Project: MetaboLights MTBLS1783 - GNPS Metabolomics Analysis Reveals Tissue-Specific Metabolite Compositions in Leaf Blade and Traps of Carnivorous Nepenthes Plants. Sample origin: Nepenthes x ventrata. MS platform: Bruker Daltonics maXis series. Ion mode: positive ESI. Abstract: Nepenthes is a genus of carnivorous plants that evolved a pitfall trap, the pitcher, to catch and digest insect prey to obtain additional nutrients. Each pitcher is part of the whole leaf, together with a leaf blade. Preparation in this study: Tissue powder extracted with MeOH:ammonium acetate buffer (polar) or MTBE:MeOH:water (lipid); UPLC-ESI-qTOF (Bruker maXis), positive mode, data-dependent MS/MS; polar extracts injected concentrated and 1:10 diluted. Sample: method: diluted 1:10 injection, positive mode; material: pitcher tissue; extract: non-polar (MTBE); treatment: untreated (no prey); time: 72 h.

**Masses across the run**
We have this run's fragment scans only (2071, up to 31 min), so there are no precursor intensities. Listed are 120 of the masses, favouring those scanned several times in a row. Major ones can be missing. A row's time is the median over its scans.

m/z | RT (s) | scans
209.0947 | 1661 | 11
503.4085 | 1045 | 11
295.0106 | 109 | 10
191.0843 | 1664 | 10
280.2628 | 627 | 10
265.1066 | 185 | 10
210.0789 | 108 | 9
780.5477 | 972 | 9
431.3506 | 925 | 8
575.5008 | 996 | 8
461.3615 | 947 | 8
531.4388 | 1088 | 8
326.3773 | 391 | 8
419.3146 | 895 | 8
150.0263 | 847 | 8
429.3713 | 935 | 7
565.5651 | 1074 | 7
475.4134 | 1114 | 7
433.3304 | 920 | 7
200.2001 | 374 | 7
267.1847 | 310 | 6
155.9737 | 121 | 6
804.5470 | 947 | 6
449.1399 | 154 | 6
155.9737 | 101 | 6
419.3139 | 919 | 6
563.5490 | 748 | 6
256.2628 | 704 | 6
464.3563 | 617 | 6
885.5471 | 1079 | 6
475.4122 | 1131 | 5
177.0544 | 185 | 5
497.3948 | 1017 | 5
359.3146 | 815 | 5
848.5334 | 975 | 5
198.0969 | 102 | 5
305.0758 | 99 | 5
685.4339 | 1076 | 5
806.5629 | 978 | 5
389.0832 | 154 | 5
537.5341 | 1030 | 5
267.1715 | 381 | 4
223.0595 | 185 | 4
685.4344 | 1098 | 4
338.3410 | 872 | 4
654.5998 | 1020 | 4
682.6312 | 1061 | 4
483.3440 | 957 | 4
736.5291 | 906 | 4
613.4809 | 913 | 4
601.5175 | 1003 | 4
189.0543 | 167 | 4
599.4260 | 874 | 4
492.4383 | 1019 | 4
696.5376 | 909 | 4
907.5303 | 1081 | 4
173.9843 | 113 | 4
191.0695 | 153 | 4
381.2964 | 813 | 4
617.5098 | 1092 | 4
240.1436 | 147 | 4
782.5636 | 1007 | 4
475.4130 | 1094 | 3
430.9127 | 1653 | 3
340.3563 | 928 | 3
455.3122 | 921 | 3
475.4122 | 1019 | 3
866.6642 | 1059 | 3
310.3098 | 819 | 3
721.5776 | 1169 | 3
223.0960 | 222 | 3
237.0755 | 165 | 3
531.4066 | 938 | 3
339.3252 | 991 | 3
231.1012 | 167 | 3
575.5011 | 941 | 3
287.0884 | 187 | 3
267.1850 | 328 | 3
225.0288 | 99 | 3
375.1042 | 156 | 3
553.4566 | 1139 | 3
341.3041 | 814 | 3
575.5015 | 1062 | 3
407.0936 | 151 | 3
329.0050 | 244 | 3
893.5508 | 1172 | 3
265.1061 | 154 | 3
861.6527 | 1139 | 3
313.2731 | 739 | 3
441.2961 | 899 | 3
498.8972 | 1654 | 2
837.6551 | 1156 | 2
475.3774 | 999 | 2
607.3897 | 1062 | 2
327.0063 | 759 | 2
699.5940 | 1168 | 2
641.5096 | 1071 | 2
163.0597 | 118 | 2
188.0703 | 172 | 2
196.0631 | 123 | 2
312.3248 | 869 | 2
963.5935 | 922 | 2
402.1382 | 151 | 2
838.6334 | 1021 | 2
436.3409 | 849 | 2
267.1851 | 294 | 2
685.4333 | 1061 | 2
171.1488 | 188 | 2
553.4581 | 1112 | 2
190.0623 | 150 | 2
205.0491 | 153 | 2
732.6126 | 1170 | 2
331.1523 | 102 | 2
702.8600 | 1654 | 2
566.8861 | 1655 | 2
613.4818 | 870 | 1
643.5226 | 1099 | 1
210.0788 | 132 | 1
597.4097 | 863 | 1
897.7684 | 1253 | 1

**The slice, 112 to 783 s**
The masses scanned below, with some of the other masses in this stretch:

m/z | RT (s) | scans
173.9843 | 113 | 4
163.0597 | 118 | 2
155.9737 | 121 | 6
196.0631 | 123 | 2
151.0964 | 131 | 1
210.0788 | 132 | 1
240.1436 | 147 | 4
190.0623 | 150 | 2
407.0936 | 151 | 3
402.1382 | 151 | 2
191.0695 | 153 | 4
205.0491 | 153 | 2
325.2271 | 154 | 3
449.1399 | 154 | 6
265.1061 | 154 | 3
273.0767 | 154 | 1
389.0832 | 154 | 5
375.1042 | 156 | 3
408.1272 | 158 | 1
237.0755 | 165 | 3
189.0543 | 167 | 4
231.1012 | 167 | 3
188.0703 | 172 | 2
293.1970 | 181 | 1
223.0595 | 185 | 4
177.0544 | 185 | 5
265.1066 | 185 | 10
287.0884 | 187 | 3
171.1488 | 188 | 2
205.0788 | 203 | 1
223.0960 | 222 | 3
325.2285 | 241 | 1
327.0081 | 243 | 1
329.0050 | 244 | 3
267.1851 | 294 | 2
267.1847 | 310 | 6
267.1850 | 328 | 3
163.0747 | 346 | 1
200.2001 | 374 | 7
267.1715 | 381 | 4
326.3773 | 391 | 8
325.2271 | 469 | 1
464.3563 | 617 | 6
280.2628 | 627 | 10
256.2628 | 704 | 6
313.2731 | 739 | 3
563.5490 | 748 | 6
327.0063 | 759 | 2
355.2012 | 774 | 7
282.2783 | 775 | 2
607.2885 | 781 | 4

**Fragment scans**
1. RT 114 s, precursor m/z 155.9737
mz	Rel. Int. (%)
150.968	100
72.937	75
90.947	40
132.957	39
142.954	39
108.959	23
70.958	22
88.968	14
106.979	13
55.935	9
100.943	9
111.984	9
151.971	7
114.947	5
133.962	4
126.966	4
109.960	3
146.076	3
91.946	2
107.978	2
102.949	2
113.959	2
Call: Reads as inorganic or metal-containing ion.

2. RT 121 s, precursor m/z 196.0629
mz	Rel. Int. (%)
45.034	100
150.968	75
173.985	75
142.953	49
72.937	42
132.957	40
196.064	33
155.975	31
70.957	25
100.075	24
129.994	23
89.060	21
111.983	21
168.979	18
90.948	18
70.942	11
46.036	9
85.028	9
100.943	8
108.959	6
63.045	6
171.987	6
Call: Low-mass fragments fit 89.060 C4H9O2+, 45.034 C2H5O+. Often a marker: 89.060 (polyethylene glycol unit); isomers are possible. No confident formula. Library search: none.

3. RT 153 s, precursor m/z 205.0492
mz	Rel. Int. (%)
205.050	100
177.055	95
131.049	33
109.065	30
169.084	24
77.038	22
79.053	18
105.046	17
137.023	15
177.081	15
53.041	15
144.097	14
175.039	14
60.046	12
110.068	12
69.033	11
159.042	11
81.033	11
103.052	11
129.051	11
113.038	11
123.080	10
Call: Ion formula C11H9O4+; adduct and structure open.
Fragment ions:
- 69.033 C4H5O+
- 77.038 C6H5+
- 81.033 C5H5O+
- 113.038 C9H5+ (C2H4O4 lost)
- 131.049 C9H7O+ (C2H2O3 lost)
- 137.023 C7H5O3+ (C4H4O lost)
- 175.039 C10H7O3+ (CH2O lost)
- 177.055 C10H9O3+ (CO lost)
- 205.050 C11H9O4+ (precursor)

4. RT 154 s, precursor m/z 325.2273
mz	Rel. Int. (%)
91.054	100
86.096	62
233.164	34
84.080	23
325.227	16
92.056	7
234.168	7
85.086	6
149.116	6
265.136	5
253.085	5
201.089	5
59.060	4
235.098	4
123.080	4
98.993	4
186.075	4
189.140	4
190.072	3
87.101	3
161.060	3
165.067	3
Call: [M]+ of C21H29N2O: Denatonium, CC[N+](CC)(CC(=O)Nc1c(C)cccc1C)Cc1ccccc1, or an isomer much like it. Class: Carboxylic acids and derivatives.
Fragment ions:
- 59.060 C2H7N2+
- 84.080 C5H10N+
- 86.096 C5H12N+
- 91.054 C7H7+
- 233.164 C14H21N2O+ (C7H8 lost)
- 325.227 C21H29N2O+ (precursor)
Structure candidates for C21H29N2O [M]+, most likely first:
- 44% Denatonium, CC[N+](CC)(CC(=O)Nc1c(C)cccc1C)Cc1ccccc1
- 56% something else

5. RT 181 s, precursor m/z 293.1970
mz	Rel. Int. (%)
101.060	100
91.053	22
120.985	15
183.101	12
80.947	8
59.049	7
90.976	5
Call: Low-mass fragments fit 101.060 C5H9O2+, 59.049 C3H7O+. No confident formula. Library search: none.

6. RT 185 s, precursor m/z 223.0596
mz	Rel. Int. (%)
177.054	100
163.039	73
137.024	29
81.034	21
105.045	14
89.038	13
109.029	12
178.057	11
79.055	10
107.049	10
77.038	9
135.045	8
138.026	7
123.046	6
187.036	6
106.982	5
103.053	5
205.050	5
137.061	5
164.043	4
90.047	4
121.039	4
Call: C11H11O5+; most likely C11H10O5 as [M+H]+. No structure assigned.
Fragment ions:
- 77.038 C6H5+
- 79.055 C6H7+
- 81.034 C5H5O+
- 89.038 C7H5+
- 103.053 C8H7+
- 107.049 C7H7O+
- 109.029 C6H5O2+
- 137.024 C7H5O3+ (C4H6O2 lost)
- 163.039 C9H7O3+ (C2H4O2 lost)
- 177.054 C10H9O3+ (CH2O2 lost)
- 205.050 C11H9O4+ (H2O lost)

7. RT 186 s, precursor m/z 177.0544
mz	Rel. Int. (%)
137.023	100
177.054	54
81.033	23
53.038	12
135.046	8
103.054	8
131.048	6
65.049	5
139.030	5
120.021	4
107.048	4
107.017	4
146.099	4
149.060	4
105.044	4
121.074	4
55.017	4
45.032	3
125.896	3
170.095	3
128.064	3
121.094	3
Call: Ion formula C10H9O3+; adduct and structure open.
Fragment ions:
- 53.038 C4H5+
- 81.033 C5H5O+ (C5H4O2 lost)
- 103.054 C8H7+ (C2H2O3 lost)
- 137.023 C7H5O3+ (C3H4 lost)
- 177.054 C10H9O3+ (precursor)

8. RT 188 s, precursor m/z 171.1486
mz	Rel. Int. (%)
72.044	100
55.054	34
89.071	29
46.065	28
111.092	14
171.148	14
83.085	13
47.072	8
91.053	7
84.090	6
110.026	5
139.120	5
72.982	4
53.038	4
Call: [M+H]+ of C9H18N2O: 3-Cyclohexyl-1,1-dimethylurea, CN(C)C(=O)NC1CCCCC1, or an isomer much like it. Class: Organic carbonic acids and derivatives.
Fragment ions:
- 46.065 C2H8N+
- 55.054 C4H7+
- 72.044 C3H6NO+ (C6H13N lost)
- 83.085 C6H11+ (C3H8N2O lost)
- 89.071 C3H9N2O+ (C6H10 lost)
- 91.053 C7H7+
- 111.092 C6H11N2+ (C3H8O lost)
- 171.148 C9H19N2O+ (precursor)
Structure candidates for C9H18N2O [M+H]+, most likely first:
- 45% 3-Cyclohexyl-1,1-dimethylurea, CN(C)C(=O)NC1CCCCC1
- 55% something else

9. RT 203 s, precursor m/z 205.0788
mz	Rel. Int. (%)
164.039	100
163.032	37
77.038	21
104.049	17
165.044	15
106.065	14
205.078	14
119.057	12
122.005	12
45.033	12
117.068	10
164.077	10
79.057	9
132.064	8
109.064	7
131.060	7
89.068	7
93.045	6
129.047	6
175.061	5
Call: C11H13N2S+; most likely C11H12N2S as [M+H]+. No structure assigned.
Fragment ions:
- 77.038 C6H5+
- 93.045 C5H5N2+
- 104.049 C7H6N+
- 106.065 C7H8N+ (C4H5NS lost)
- 122.005 C6H4NS+ (C5H9N lost)
- 131.060 C8H7N2+ (C3H6S lost)
- 163.032 C8H7N2S+ (C3H6 lost)
- 164.039 C8H8N2S+•
- 205.078 C11H13N2S+ (precursor)
Structure candidates for C11H12N2S [M+H]+, most likely first:
- 38% 6-methyl-2-prop-2-enylsulfanyl-1H-benzimidazole, C=CCSc1nc2ccc(C)cc2[nH]1
- 4% 4-methyl-2-prop-2-enylsulfanyl-1H-benzimidazole, C=CCSc1nc2c(C)cccc2[nH]1
- 58% something else

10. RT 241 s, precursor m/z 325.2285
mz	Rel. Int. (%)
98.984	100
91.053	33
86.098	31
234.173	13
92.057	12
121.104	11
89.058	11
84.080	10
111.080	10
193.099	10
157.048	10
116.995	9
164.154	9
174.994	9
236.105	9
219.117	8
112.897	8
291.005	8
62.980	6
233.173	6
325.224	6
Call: Low-mass fragments fit 111.080 C7H11O+, 84.080 C5H10N+. No confident formula. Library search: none.

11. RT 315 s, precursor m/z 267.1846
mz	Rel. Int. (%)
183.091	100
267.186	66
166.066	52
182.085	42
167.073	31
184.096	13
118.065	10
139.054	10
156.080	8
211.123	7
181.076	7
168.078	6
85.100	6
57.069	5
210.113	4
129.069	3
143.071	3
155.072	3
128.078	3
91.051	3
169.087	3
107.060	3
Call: C18H23N2+; most likely C18H22N2 as [M+H]+. No structure assigned.
Fragment ions:
- 118.065 C8H8N+
- 139.054 C11H7+
- 156.080 C11H10N+
- 166.066 C12H8N+
- 167.073 C12H9N+•
- 181.076 C12H9N2+ (C6H14 lost)
- 183.091 C12H11N2+ (C6H12 lost)
- 211.123 C14H15N2+ (C4H8 lost)
- 267.186 C18H23N2+ (precursor)

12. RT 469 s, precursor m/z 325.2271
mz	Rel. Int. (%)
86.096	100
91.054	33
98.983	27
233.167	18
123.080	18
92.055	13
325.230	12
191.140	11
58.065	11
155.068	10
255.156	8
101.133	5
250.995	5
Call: Likely Denatonium, CC[N+](CC)(CC(=O)Nc1c(C)cccc1C)Cc1ccccc1 (C21H29N2O, [M]+). Class: Carboxylic acids and derivatives.
Fragment ions:
- 58.065 C3H8N+
- 86.096 C5H12N+
- 91.054 C7H7+ benzyl/tropylium
- 101.133 C7H17+
- 123.080 C8H11O+
- 325.230 C21H29N2O+ (precursor)
Structure candidates for C21H29N2O [M]+, most likely first:
- 86% Denatonium, CC[N+](CC)(CC(=O)Nc1c(C)cccc1C)Cc1ccccc1
- 14% something else

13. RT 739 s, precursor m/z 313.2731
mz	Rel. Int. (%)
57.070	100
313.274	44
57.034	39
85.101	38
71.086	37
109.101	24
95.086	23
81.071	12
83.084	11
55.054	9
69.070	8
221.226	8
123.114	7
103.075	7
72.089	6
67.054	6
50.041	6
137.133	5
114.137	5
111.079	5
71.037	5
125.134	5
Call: Ion formula C19H37O3+; adduct and structure open. Class: Glycerolipids.
Fragment ions:
- 55.054 C4H7+
- 57.034 C3H5O+
- 57.070 C4H9+
- 67.054 C5H7+
- 69.070 C5H9+
- 71.086 C5H11+
- 83.084 C6H11+
- 85.101 C6H13+
- 95.086 C7H11+
- 103.075 C5H11O2+
- 109.101 C8H13+
- 137.133 C10H17+
- 221.226 C16H29+ (C3H8O3 lost)
- 313.274 C19H37O3+ (precursor)

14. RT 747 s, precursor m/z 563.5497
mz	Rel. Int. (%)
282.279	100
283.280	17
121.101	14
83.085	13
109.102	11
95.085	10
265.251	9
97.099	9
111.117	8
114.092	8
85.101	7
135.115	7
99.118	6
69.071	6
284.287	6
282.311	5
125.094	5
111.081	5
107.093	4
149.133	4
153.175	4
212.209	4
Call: Best ion formula, uncertain: C36H71N2O2+. A better scan would help confirm this.
Fragment ions:
- 69.071 C5H9+
- 83.085 C6H11+
- 85.101 C6H13+
- 95.085 C7H11+
- 99.118 C7H15+
- 109.102 C8H13+
- 111.117 C8H15+
- 121.101 C9H13+
- 149.133 C11H17+
- 282.279 C18H36NO+

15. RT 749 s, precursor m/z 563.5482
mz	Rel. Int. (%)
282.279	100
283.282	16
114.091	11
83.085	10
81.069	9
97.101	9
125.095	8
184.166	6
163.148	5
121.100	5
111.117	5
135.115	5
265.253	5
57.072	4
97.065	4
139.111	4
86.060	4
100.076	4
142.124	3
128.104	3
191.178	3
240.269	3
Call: Ion formula C36H71N2O2+; adduct and structure open.
Fragment ions:
- 81.069 C6H9+
- 83.085 C6H11+
- 97.065 C6H9O+
- 97.101 C7H13+
- 111.117 C8H15+
- 114.091 C6H12NO+
- 121.100 C9H13+
- 125.095 C8H13O+
- 163.148 C12H19+
- 265.253 C18H33O+
- 282.279 C18H36NO+

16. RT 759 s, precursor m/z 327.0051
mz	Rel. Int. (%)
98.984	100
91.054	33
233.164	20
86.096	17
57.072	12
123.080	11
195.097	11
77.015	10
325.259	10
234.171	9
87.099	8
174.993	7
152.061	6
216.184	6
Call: Tentatively Delorazepam, O=C1CN=C(c2ccccc2Cl)c2cc(Cl)ccc2N1 or a related isomer (C15H10Cl2N2O, [M+Na]+).
Fragment ions:
- 77.015 C3H6Cl+
- 91.054 C7H7+
Structure candidates for C15H10Cl2N2O [M+Na]+, most likely first:
- 47% Delorazepam, O=C1CN=C(c2ccccc2Cl)c2cc(Cl)ccc2N1
- 53% something else

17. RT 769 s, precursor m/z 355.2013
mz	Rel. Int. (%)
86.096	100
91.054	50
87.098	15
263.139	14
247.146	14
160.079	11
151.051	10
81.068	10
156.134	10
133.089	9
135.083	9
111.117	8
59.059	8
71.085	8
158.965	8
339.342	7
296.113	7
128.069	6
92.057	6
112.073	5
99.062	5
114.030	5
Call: Ion formula C21H27N2O3+; adduct and structure open. A better scan would help confirm this.
Fragment ions:
- 71.085 C5H11+
- 86.096 C5H12N+
- 91.054 C7H7+
- 111.117 C8H15+
- 263.139 C14H19N2O3+ (C7H8 lost)

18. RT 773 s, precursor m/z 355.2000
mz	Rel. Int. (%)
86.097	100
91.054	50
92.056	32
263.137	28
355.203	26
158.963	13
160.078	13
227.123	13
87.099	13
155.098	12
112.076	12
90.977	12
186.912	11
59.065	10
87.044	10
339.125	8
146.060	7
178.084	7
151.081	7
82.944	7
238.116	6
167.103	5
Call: Ion formula C21H27N2O3+; adduct and structure open. A better scan would help confirm this.
Fragment ions:
- 86.097 C5H12N+
- 87.044 C4H7O2+
- 91.054 C7H7+
- 112.076 C6H10NO+
- 146.060 C9H8NO+
- 355.203 C21H27N2O3+ (precursor)

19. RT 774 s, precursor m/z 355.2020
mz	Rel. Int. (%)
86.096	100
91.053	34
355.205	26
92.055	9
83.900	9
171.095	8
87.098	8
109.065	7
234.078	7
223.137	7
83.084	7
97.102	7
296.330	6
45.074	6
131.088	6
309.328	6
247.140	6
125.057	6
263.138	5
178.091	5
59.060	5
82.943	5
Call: Ion formula C21H27N2O3+; adduct and structure open. A better scan would help confirm this.
Fragment ions:
- 59.060 C2H7N2+
- 86.096 C5H12N+
- 91.053 C7H7+
- 97.102 C7H13+
- 109.065 C7H9O+
- 263.138 C14H19N2O3+ (C7H8 lost)
- 355.205 C21H27N2O3+ (precursor)

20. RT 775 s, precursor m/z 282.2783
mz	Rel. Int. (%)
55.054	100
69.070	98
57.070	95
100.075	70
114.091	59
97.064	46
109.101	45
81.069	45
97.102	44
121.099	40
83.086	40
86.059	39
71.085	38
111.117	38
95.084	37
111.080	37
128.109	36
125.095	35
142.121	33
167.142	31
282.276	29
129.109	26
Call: C18H36NO+; most likely C18H35NO as [M+H]+. No structure assigned. Class: Fatty Acyls.
Fragment ions:
- 55.054 C4H7+
- 57.070 C4H9+
- 69.070 C5H9+
- 71.085 C5H11+
- 81.069 C6H9+
- 83.086 C6H11+
- 86.059 C4H8NO+
- 97.064 C6H9O+
- 100.075 C5H10NO+
- 109.101 C8H13+
- 111.080 C7H11O+
- 111.117 C8H15+
- 114.091 C6H12NO+
- 167.142 C11H19O+
- 282.276 C18H36NO+ (precursor)

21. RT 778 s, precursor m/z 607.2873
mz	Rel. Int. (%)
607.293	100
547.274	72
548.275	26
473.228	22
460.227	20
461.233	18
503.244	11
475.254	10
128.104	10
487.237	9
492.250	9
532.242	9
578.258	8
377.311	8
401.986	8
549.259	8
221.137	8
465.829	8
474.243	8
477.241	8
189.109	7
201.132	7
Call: Best ion formula, uncertain: C36H39N4O5+. A better scan would help confirm this.

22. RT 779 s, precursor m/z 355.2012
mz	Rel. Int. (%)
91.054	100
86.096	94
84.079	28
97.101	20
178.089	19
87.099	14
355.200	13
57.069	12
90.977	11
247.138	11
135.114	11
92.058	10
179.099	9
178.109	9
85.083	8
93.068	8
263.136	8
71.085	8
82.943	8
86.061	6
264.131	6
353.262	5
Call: Ion formula C21H27N2O3+; adduct and structure open. A better scan would help confirm this.
Fragment ions:
- 57.069 C4H9+
- 71.085 C5H11+
- 86.096 C5H12N+
- 91.054 C7H7+
- 97.101 C7H13+
- 355.200 C21H27N2O3+ (precursor)

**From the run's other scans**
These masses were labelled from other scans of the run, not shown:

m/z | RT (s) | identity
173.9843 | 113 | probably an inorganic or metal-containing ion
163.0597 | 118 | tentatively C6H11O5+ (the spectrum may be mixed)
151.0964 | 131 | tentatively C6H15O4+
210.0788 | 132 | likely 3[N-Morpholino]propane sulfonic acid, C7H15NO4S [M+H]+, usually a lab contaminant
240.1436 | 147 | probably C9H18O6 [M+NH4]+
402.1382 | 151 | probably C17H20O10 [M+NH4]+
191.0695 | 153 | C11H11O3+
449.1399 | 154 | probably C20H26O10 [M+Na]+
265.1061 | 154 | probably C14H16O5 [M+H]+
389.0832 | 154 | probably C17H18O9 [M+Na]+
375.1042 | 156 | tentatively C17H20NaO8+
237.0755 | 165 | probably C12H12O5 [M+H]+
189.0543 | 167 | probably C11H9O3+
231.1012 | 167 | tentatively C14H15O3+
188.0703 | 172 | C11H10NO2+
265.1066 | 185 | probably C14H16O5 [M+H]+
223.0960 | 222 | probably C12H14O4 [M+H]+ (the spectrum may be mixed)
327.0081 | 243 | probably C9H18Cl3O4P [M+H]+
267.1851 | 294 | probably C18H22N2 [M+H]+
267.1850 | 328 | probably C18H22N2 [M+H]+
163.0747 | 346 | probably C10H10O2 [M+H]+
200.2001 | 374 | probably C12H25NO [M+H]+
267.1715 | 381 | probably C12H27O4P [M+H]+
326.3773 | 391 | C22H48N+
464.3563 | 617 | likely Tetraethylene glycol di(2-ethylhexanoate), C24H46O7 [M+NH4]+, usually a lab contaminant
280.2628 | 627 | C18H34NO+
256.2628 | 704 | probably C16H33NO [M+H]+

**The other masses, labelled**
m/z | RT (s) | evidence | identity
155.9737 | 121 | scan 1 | probably an inorganic or metal-containing ion
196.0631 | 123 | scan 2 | not assigned
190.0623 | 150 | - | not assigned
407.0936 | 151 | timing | probably [M+Na]+ of the molecule that gives 402.1382 (C17H20O10)
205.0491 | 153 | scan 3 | C11H9O4+
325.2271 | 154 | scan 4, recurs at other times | Denatonium or an isomer, C21H29N2O [M]+, usually a lab contaminant (perhaps background, or a peak's tail)
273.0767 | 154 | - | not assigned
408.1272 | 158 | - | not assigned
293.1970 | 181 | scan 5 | not assigned
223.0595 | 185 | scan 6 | probably C11H10O5 [M+H]+
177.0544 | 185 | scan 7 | C10H9O3+
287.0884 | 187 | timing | probably [M+Na]+ of the molecule that gives 265.1066 (C14H16O5)
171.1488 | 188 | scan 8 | 3-Cyclohexyl-1,1-dimethylurea or an isomer, C9H18N2O [M+H]+
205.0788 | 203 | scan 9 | probably C11H12N2S [M+H]+
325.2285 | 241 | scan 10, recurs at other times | not assigned (perhaps background, or a peak's tail)
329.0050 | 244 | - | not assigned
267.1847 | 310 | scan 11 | probably C18H22N2 [M+H]+
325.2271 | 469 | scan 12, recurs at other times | likely Denatonium, C21H29N2O [M]+, usually a lab contaminant (perhaps background, or a peak's tail)
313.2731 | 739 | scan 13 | C19H37O3+
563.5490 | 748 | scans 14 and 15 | tentatively C36H71N2O2+
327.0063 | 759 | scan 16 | tentatively Delorazepam or an isomer, C15H10Cl2N2O [M+Na]+
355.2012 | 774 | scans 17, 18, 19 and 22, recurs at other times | probably C21H27N2O3+ (perhaps background, or a peak's tail)
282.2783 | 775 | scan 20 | probably C18H35NO [M+H]+
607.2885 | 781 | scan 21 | tentatively C36H39N4O5+

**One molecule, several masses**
- At 151 s, 2 masses probably come from one molecule, C17H20O10: 402.1382 [M+NH4]+ and 407.0936 [M+Na]+.
- At 185 s, 2 masses probably come from one molecule, C14H16O5: 265.1066 [M+H]+ and 287.0884 [M+Na]+.